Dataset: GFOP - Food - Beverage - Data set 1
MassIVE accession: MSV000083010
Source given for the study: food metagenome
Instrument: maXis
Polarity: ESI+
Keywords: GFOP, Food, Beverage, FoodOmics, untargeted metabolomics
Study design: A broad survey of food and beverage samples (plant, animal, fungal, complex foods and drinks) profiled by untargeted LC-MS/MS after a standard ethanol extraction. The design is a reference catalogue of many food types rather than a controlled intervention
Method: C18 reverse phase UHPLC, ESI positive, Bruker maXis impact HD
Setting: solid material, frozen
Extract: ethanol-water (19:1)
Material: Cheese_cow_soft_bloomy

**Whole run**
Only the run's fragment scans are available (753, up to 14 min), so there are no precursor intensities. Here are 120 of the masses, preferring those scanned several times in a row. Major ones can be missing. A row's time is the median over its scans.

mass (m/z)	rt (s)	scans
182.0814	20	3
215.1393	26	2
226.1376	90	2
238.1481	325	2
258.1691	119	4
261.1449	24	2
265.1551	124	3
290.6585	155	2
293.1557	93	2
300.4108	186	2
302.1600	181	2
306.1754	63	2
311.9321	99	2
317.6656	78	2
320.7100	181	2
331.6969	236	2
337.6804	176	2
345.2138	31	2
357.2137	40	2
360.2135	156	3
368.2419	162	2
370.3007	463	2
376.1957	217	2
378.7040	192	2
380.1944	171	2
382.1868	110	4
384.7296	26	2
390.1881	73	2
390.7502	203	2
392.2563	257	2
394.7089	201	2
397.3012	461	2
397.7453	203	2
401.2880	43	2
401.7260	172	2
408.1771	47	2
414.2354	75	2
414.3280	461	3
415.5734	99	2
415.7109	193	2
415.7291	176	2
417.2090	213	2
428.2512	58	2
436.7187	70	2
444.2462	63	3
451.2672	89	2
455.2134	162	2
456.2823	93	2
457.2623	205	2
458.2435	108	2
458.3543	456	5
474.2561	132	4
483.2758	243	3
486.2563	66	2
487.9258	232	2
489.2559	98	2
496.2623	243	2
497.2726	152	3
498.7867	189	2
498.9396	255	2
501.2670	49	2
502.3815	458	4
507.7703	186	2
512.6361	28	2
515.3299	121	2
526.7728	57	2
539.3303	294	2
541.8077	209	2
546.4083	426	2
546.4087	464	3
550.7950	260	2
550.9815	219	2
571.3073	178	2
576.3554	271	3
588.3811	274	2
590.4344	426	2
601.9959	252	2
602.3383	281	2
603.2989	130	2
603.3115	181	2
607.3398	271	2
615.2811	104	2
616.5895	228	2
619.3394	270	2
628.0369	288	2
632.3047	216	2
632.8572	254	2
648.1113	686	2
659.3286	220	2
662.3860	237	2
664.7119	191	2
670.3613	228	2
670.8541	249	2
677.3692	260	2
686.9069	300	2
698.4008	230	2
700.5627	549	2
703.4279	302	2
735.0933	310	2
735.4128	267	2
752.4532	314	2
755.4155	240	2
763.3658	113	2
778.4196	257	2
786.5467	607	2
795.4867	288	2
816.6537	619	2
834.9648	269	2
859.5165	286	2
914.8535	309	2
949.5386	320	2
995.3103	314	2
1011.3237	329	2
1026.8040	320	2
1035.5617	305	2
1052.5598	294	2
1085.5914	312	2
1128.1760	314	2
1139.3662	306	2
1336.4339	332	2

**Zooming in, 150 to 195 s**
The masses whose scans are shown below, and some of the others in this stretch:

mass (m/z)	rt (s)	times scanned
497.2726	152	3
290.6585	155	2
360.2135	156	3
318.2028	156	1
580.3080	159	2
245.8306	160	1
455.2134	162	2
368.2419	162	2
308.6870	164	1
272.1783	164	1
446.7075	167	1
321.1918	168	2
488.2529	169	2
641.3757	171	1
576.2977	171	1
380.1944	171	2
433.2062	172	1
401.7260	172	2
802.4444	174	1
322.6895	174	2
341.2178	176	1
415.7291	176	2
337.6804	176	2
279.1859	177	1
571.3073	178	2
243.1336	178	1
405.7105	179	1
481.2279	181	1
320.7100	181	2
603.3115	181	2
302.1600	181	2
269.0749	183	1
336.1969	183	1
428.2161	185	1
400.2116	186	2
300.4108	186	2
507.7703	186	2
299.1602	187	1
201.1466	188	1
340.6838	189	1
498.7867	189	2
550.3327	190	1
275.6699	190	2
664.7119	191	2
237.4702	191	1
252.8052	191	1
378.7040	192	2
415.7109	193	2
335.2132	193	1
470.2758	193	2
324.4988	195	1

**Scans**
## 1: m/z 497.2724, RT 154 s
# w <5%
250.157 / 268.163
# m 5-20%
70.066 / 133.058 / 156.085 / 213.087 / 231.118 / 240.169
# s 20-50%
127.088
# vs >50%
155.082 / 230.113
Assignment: Tentatively CCC(C)C(NC(=O)C1CCCN1C(=O)CN)C(=O)N1CCCC1C(=O)NC(CC(N)=O)C(=O)O or a related isomer (C22H36N6O7, [M+H]+).
Fragment ions:
- 70.066: C4H8N+
- 155.082: C7H11N2O2+
- 213.087: C9H13N2O4+
- 230.113: C9H16N3O4+

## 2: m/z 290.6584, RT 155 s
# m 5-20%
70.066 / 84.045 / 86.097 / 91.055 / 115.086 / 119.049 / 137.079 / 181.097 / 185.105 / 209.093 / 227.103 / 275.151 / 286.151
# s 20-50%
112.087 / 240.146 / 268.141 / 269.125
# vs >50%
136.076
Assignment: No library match. No confident formula. Small ions: 86.097 C5H12N+, 84.045 C4H6NO+, 70.066 C4H8N+.

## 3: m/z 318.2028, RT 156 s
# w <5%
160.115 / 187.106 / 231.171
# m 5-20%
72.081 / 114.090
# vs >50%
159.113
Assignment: C14H28N3O5+; most likely C14H27N3O5 as [M+H]+. No structure assigned.
Chance of each structure for C14H27N3O5 [M+H]+:
- 0.15 Ser-Val-Leu, CC(C)CC(NC(=O)C(NC(=O)C(N)CO)C(C)C)C(=O)O
- 0.12 Ser-Val-Ile, CCC(C)C(NC(=O)C(NC(=O)C(N)CO)C(C)C)C(=O)O
- 0.73 not listed
Fragment ions:
- 72.081: C4H10N+
- 159.113: C7H15N2O2+ (loss of C7H13NO3)

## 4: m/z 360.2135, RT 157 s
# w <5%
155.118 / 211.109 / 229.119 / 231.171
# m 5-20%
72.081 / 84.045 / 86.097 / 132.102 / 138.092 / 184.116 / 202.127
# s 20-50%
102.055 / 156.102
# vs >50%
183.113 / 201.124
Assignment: Tentatively Glu-Val-Leu, CC(C)CC(NC(=O)C(NC(=O)C(N)CCC(=O)O)C(C)C)C(=O)O or a related isomer (C16H29N3O6, [M+H]+).
Chance of each structure for C16H29N3O6 [M+H]+:
- 0.32 Glu-Val-Leu, CC(C)CC(NC(=O)C(NC(=O)C(N)CCC(=O)O)C(C)C)C(=O)O
- 0.11 Glu-Val-Ile, CCC(C)C(NC(=O)C(NC(=O)C(N)CCC(=O)O)C(C)C)C(=O)O
- 0.57 not listed
Fragment ions:
- 72.081: C4H10N+
- 84.045: C4H6NO+
- 86.097: C5H12N+
- 102.055: C4H8NO2+
- 132.102: C6H14NO2+
- 138.092: C8H12NO+
- 155.118: C8H15N2O+
- 156.102: C8H14NO2+
- 183.113: C9H15N2O2+ (loss of C7H15NO4)
- 201.124: C9H17N2O3+ (loss of C7H13NO3)
- 231.171: C11H23N2O3+ (loss of C5H7NO3)

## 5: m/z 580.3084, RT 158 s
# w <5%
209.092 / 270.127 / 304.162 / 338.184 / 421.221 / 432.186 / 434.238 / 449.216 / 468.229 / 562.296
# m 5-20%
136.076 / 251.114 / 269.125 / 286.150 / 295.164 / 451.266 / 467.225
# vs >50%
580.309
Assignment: C26H42N7O8+; most likely C26H41N7O8 as [M+H]+. No structure assigned.
Chance of each structure for C26H41N7O8 [M+H]+:
- 0.07 CC(C)CC(NC(=O)C(Cc1ccc(O)cc1)NC(=O)C(CCCNC(=N)N)NC(=O)C(N)CCC(=O)O)C(=O)O (in silico)
- 0.06 CCC(C)C(NC(=O)C(Cc1ccc(O)cc1)NC(=O)C(CCCNC(=N)N)NC(=O)C(N)CCC(=O)O)C(=O)O (in silico)
- 0.87 not listed
Fragment ions:
- 136.076: C8H10NO+
- 209.092: C10H13N2O3+
- 304.162: C11H22N5O5+
- 451.266: C21H35N6O5+ (loss of C5H7NO3)
- 467.225: C20H31N6O7+ (loss of C6H11NO)
- 580.309: C26H42N7O8+ precursor

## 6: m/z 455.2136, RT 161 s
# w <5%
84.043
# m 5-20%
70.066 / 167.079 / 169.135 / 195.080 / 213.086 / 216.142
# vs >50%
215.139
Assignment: Composition C20H31N4O8+; not identified further.
Fragment ions:
- 215.139: C10H19N2O3+

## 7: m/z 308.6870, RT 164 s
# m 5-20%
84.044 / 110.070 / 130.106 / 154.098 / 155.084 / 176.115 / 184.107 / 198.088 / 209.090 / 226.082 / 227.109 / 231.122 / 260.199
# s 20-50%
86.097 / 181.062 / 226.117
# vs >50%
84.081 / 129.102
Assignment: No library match. No confident formula. Small ions: 86.097 C5H12N+, 84.081 C5H10N+, 84.044 C4H6NO+.

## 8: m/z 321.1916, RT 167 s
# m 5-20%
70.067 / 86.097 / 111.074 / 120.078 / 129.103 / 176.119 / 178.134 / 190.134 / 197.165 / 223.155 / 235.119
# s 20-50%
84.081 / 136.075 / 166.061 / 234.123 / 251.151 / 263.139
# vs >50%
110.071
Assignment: C16H25N4O3+; most likely C16H24N4O3 as [M+H]+. No structure assigned. A better scan would help confirm this.
Chance of each structure for C16H24N4O3 [M+H]+:
- 0.14 CN=C(N)NCCCCNC(=O)C=Cc1ccc(O)c(OC)c1 (in silico)
- 0.86 not listed
Fragment ions:
- 84.081: C5H10N+
- 86.097: C5H12N+
- 110.071: C5H8N3+
- 129.103: C6H13N2O+ (loss of C10H12N2O2)
- 136.075: C6H8N4+•
- 166.061: C7H8N3O2+ (loss of C9H17NO)
- 176.119: C10H14N3+ (loss of C6H11NO3)
- 178.134: C10H16N3+ (loss of C6H9NO3)
- 190.134: C11H16N3+ (loss of C5H9NO3)
- 197.165: C11H21N2O+ (loss of C5H4N2O2)
- 223.155: C11H19N4O+ (loss of C5H6O2)
- 234.123: C12H16N3O2+ (loss of C4H9NO)
- 235.119: C11H15N4O2+ (loss of C5H10O)
- 251.151: C12H19N4O2+ (loss of C4H6O)
- 263.139: C14H19N2O3+ (loss of C2H6N2)

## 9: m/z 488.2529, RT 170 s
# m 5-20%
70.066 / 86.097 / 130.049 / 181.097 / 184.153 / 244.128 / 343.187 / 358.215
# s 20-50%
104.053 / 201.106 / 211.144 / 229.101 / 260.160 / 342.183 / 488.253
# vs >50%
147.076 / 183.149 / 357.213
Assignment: C21H38N5O6S+; most likely C21H37N5O6S as [M+H]+. No structure assigned.
Chance of each structure for C21H37N5O6S [M+H]+:
- 0.11 CSCCC(N)C(=O)N1CCCC1C(=O)NC(CC(C)C)C(=O)NC(CCC(N)=O)C(=O)O (in silico)
- 0.06 CCC(C)C(NC(=O)C1CCCN1C(=O)C(N)CCSC)C(=O)NC(CCC(N)=O)C(=O)O (in silico)
- 0.83 not listed
Fragment ions:
- 70.066: C4H8N+
- 86.097: C5H12N+
- 104.053: C4H10NS+
- 130.049: C5H8NO3+
- 147.076: C5H11N2O3+
- 181.097: C9H13N2O2+
- 183.149: C10H19N2O+
- 201.106: C9H17N2OS+
- 211.144: C11H19N2O2+
- 260.160: C11H22N3O4+
- 488.253: C21H38N5O6S+ precursor

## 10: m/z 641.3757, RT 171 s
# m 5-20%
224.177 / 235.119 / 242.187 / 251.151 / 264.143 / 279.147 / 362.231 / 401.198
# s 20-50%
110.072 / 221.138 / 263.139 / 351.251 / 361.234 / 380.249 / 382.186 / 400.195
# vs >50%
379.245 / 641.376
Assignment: Elutes with scan 8, and the two masses fit one molecule, C16H24N4O3, as [M+H]+ there and [2M+H]+ here. That would make the ion C32H49N8O6+.
Chance of each structure for C32H48N8O6 [M+H]+:
- 0.21 CCC(C)C(NC(=O)C(N)CCCCN)C(=O)NC(Cc1cnc[nH]1)C(=O)N1CCCC1C(=O)NC(Cc1ccccc1)C(=O)O
- 0.79 not listed
Fragment ions:
- 110.072: C5H8N3+
- 224.177: C12H22N3O+
- 242.187: C12H24N3O2+
- 251.151: C12H19N4O2+
- 263.139: C14H19N2O3+
- 379.245: C18H31N6O3+
- 400.195: C15H26N7O6+
- 641.376: C32H49N8O6+ precursor

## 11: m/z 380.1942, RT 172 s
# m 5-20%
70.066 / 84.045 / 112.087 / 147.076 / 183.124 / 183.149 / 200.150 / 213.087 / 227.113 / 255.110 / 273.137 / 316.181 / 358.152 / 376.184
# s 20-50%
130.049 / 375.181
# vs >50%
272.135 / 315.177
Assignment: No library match. No confident formula. Small ions: 147.076 C5H11N2O3+, 130.049 C5H8NO3+, 112.087 C5H10N3+, 84.045 C4H6NO+, 70.066 C4H8N+.

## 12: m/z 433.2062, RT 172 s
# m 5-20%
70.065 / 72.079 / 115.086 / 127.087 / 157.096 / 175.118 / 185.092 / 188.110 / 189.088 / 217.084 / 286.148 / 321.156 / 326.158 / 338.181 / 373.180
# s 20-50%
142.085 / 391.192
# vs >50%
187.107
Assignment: Ion formula probably C19H30N4NaO6+. Another ion of the same compound would help confirm this.
Fragment ions:
- 70.065: C4H8N+
- 127.087: C6H11N2O+
- 157.096: C5H14N2NaO2+
- 185.092: C8H13N2O3+
- 187.107: C8H15N2O3+
- 189.088: C10H14NaO2+
- 217.084: C11H14NaO3+
- 326.158: C14H25NNaO6+ (loss of C5H5N3)

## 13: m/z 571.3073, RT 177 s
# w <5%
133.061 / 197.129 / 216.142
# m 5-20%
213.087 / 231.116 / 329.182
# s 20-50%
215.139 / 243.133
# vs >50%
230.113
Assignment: C25H43N6O9+; most likely C25H42N6O9 as [M+H]+. No structure assigned.
Chance of each structure for C25H42N6O9 [M+H]+:
- 0.49 CCC(C)C(NC(=O)C(N)CCC(=O)O)C(=O)NC(C(=O)N1CCCC1C(=O)NC(CC(N)=O)C(=O)O)C(C)C
- 0.51 not listed
Fragment ions:
- 133.061: C4H9N2O3+
- 197.129: C10H17N2O2+
- 213.087: C9H13N2O4+
- 215.139: C10H19N2O3+
- 230.113: C9H16N3O4+
- 243.133: C11H19N2O4+

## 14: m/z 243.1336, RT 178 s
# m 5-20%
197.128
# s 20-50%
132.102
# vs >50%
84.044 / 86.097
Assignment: Composition C11H19N2O4+; not identified further.
Fragment ions:
- 84.044: C4H6NO+ (loss of C7H13NO3)
- 86.097: C5H12N+ (loss of C6H7NO4)
- 132.102: C6H14NO2+ (loss of C5H5NO2)
- 197.128: C10H17N2O2+ (loss of CH2O2)

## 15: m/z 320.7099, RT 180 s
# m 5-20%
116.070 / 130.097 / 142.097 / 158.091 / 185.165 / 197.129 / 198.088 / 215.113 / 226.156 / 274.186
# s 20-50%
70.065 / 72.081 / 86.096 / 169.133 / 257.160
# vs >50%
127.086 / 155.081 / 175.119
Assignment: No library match. No confident formula. Small ions: 116.070 C5H10NO2+, 86.096 C5H12N+, 72.081 C4H10N+, 70.065 C4H8N+.

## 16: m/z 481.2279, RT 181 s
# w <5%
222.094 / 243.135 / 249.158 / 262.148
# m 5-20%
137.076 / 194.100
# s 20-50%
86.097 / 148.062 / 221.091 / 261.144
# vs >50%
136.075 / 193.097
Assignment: Composition C22H33N4O8+; not identified further.
Fragment ions:
- 86.097: C5H12N+
- 136.075: C8H10NO+
- 193.097: C10H13N2O2+
- 221.091: C11H13N2O3+
- 261.144: C11H21N2O5+

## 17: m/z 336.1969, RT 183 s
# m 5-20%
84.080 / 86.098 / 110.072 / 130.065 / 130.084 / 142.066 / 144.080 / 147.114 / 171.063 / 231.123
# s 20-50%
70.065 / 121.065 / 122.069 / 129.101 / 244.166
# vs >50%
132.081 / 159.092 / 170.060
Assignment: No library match. No confident formula. Small ions: 159.092 C10H11N2+, 142.066 C10H8N+, 132.081 C9H10N+, 130.065 C9H8N+, 84.080 C5H10N+, 70.065 C4H8N+.

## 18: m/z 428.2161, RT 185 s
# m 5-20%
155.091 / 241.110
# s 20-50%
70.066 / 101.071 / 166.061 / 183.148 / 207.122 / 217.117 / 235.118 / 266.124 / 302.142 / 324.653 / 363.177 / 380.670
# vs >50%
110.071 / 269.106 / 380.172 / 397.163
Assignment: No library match. No confident formula. Small ions: 110.071 C5H8N3+, 101.071 C4H9N2O+, 70.066 C4H8N+.

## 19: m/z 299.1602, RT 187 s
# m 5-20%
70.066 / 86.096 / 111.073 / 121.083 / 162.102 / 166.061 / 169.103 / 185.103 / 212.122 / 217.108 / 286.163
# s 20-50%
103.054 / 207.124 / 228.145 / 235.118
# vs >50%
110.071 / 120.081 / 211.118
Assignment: Ion formula probably C14H23N2O5+. Another ion of the same compound would help confirm this.

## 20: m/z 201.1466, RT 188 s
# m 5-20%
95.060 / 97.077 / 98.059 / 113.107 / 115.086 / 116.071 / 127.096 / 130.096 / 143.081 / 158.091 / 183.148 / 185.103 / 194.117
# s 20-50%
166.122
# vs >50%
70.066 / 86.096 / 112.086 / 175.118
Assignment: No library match. No confident formula. Small ions: 143.081 C6H11N2O2+, 112.086 C5H10N3+.

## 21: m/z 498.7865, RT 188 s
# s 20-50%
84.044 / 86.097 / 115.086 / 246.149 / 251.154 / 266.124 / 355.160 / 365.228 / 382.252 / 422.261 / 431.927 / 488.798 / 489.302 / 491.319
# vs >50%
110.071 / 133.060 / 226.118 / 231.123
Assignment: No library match. No confident formula. Small ions: 110.071 C5H8N3+, 86.097 C5H12N+, 84.044 C4H6NO+.

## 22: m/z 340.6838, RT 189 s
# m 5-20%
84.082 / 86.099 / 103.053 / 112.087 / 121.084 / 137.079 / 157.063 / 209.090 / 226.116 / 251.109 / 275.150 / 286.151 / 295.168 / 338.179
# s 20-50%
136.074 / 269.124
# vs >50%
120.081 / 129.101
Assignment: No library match. No confident formula. Small ions: 120.081 C8H10N+.

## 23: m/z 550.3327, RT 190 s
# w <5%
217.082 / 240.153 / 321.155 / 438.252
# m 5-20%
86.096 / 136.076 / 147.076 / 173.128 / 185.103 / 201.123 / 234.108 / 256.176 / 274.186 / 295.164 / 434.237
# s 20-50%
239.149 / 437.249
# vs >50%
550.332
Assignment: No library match. No confident formula. Small ions: 147.076 C5H11N2O3+, 86.096 C5H12N+.

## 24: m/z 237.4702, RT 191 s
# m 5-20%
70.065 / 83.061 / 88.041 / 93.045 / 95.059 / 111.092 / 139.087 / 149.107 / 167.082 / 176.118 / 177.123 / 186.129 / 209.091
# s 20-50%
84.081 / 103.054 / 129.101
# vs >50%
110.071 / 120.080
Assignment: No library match. No confident formula.

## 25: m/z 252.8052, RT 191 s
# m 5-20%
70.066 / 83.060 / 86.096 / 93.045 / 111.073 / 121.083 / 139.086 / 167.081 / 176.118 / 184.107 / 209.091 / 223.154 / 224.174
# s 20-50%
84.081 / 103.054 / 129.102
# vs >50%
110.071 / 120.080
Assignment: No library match. No confident formula.

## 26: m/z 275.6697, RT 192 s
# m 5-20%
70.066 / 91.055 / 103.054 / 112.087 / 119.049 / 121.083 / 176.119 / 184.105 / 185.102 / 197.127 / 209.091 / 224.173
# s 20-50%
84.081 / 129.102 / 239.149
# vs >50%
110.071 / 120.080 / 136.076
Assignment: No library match. No confident formula. Small ions: 70.066 C4H8N+.

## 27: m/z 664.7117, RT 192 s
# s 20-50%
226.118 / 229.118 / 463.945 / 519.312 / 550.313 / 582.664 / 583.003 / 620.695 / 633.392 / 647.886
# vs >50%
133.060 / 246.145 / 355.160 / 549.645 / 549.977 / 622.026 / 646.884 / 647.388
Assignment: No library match. No confident formula.

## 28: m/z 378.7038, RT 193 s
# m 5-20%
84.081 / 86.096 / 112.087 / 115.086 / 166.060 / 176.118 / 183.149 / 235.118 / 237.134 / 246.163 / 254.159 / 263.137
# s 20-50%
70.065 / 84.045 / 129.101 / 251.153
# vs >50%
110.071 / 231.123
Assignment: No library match. No confident formula. Small ions: 115.086 C5H11N2O+, 112.087 C5H10N3+, 110.071 C5H8N3+, 86.096 C5H12N+, 84.081 C5H10N+, 84.045 C4H6NO+, 70.065 C4H8N+.

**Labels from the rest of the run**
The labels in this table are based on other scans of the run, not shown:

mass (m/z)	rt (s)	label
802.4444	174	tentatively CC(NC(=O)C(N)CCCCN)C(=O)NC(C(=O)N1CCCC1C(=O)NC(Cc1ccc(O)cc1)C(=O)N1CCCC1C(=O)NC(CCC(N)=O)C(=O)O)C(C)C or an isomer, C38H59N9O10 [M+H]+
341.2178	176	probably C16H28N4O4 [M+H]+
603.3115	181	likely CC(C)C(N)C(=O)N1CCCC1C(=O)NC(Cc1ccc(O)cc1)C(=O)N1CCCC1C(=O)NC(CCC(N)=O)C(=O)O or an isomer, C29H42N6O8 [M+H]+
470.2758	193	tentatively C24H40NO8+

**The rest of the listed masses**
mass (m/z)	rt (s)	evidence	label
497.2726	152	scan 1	tentatively CCC(C)C(NC(=O)C1CCCN1C(=O)CN)C(=O)N1CCCC1C(=O)NC(CC(N)=O)C(=O)O or an isomer, C22H36N6O7 [M+H]+
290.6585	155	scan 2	no label
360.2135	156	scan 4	tentatively Glu-Val-Leu or an isomer, C16H29N3O6 [M+H]+
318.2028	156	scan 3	probably C14H27N3O5 [M+H]+
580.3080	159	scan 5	probably C26H41N7O8 [M+H]+
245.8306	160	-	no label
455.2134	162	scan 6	C20H31N4O8+
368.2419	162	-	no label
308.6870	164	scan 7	no label
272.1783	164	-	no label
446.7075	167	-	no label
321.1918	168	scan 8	probably C16H24N4O3 [M+H]+
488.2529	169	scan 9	probably C21H37N5O6S [M+H]+
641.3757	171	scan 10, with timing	probably [2M+H]+ of the molecule that gives 321.1918 (C16H24N4O3)
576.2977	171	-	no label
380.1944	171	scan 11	no label
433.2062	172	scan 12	tentatively C19H30N4NaO6+
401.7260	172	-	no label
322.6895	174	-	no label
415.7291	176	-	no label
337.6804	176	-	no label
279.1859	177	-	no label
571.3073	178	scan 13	probably C25H42N6O9 [M+H]+
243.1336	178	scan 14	C11H19N2O4+
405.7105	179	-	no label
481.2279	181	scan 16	C22H33N4O8+
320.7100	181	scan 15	no label
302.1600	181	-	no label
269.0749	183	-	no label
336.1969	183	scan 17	no label
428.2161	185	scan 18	no label
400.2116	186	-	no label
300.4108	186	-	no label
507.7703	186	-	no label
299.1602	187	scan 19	tentatively C14H23N2O5+
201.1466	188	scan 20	no label
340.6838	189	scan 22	no label
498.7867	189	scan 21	no label
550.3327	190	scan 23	no label
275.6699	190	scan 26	no label
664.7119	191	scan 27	no label
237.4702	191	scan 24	no label
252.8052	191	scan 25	no label
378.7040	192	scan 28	no label
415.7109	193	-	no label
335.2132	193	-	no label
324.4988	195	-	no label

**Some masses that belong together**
- At 168 s, 2 masses probably come from one molecule, C16H24N4O3: 321.1918 [M+H]+ and 641.3757 [2M+H]+.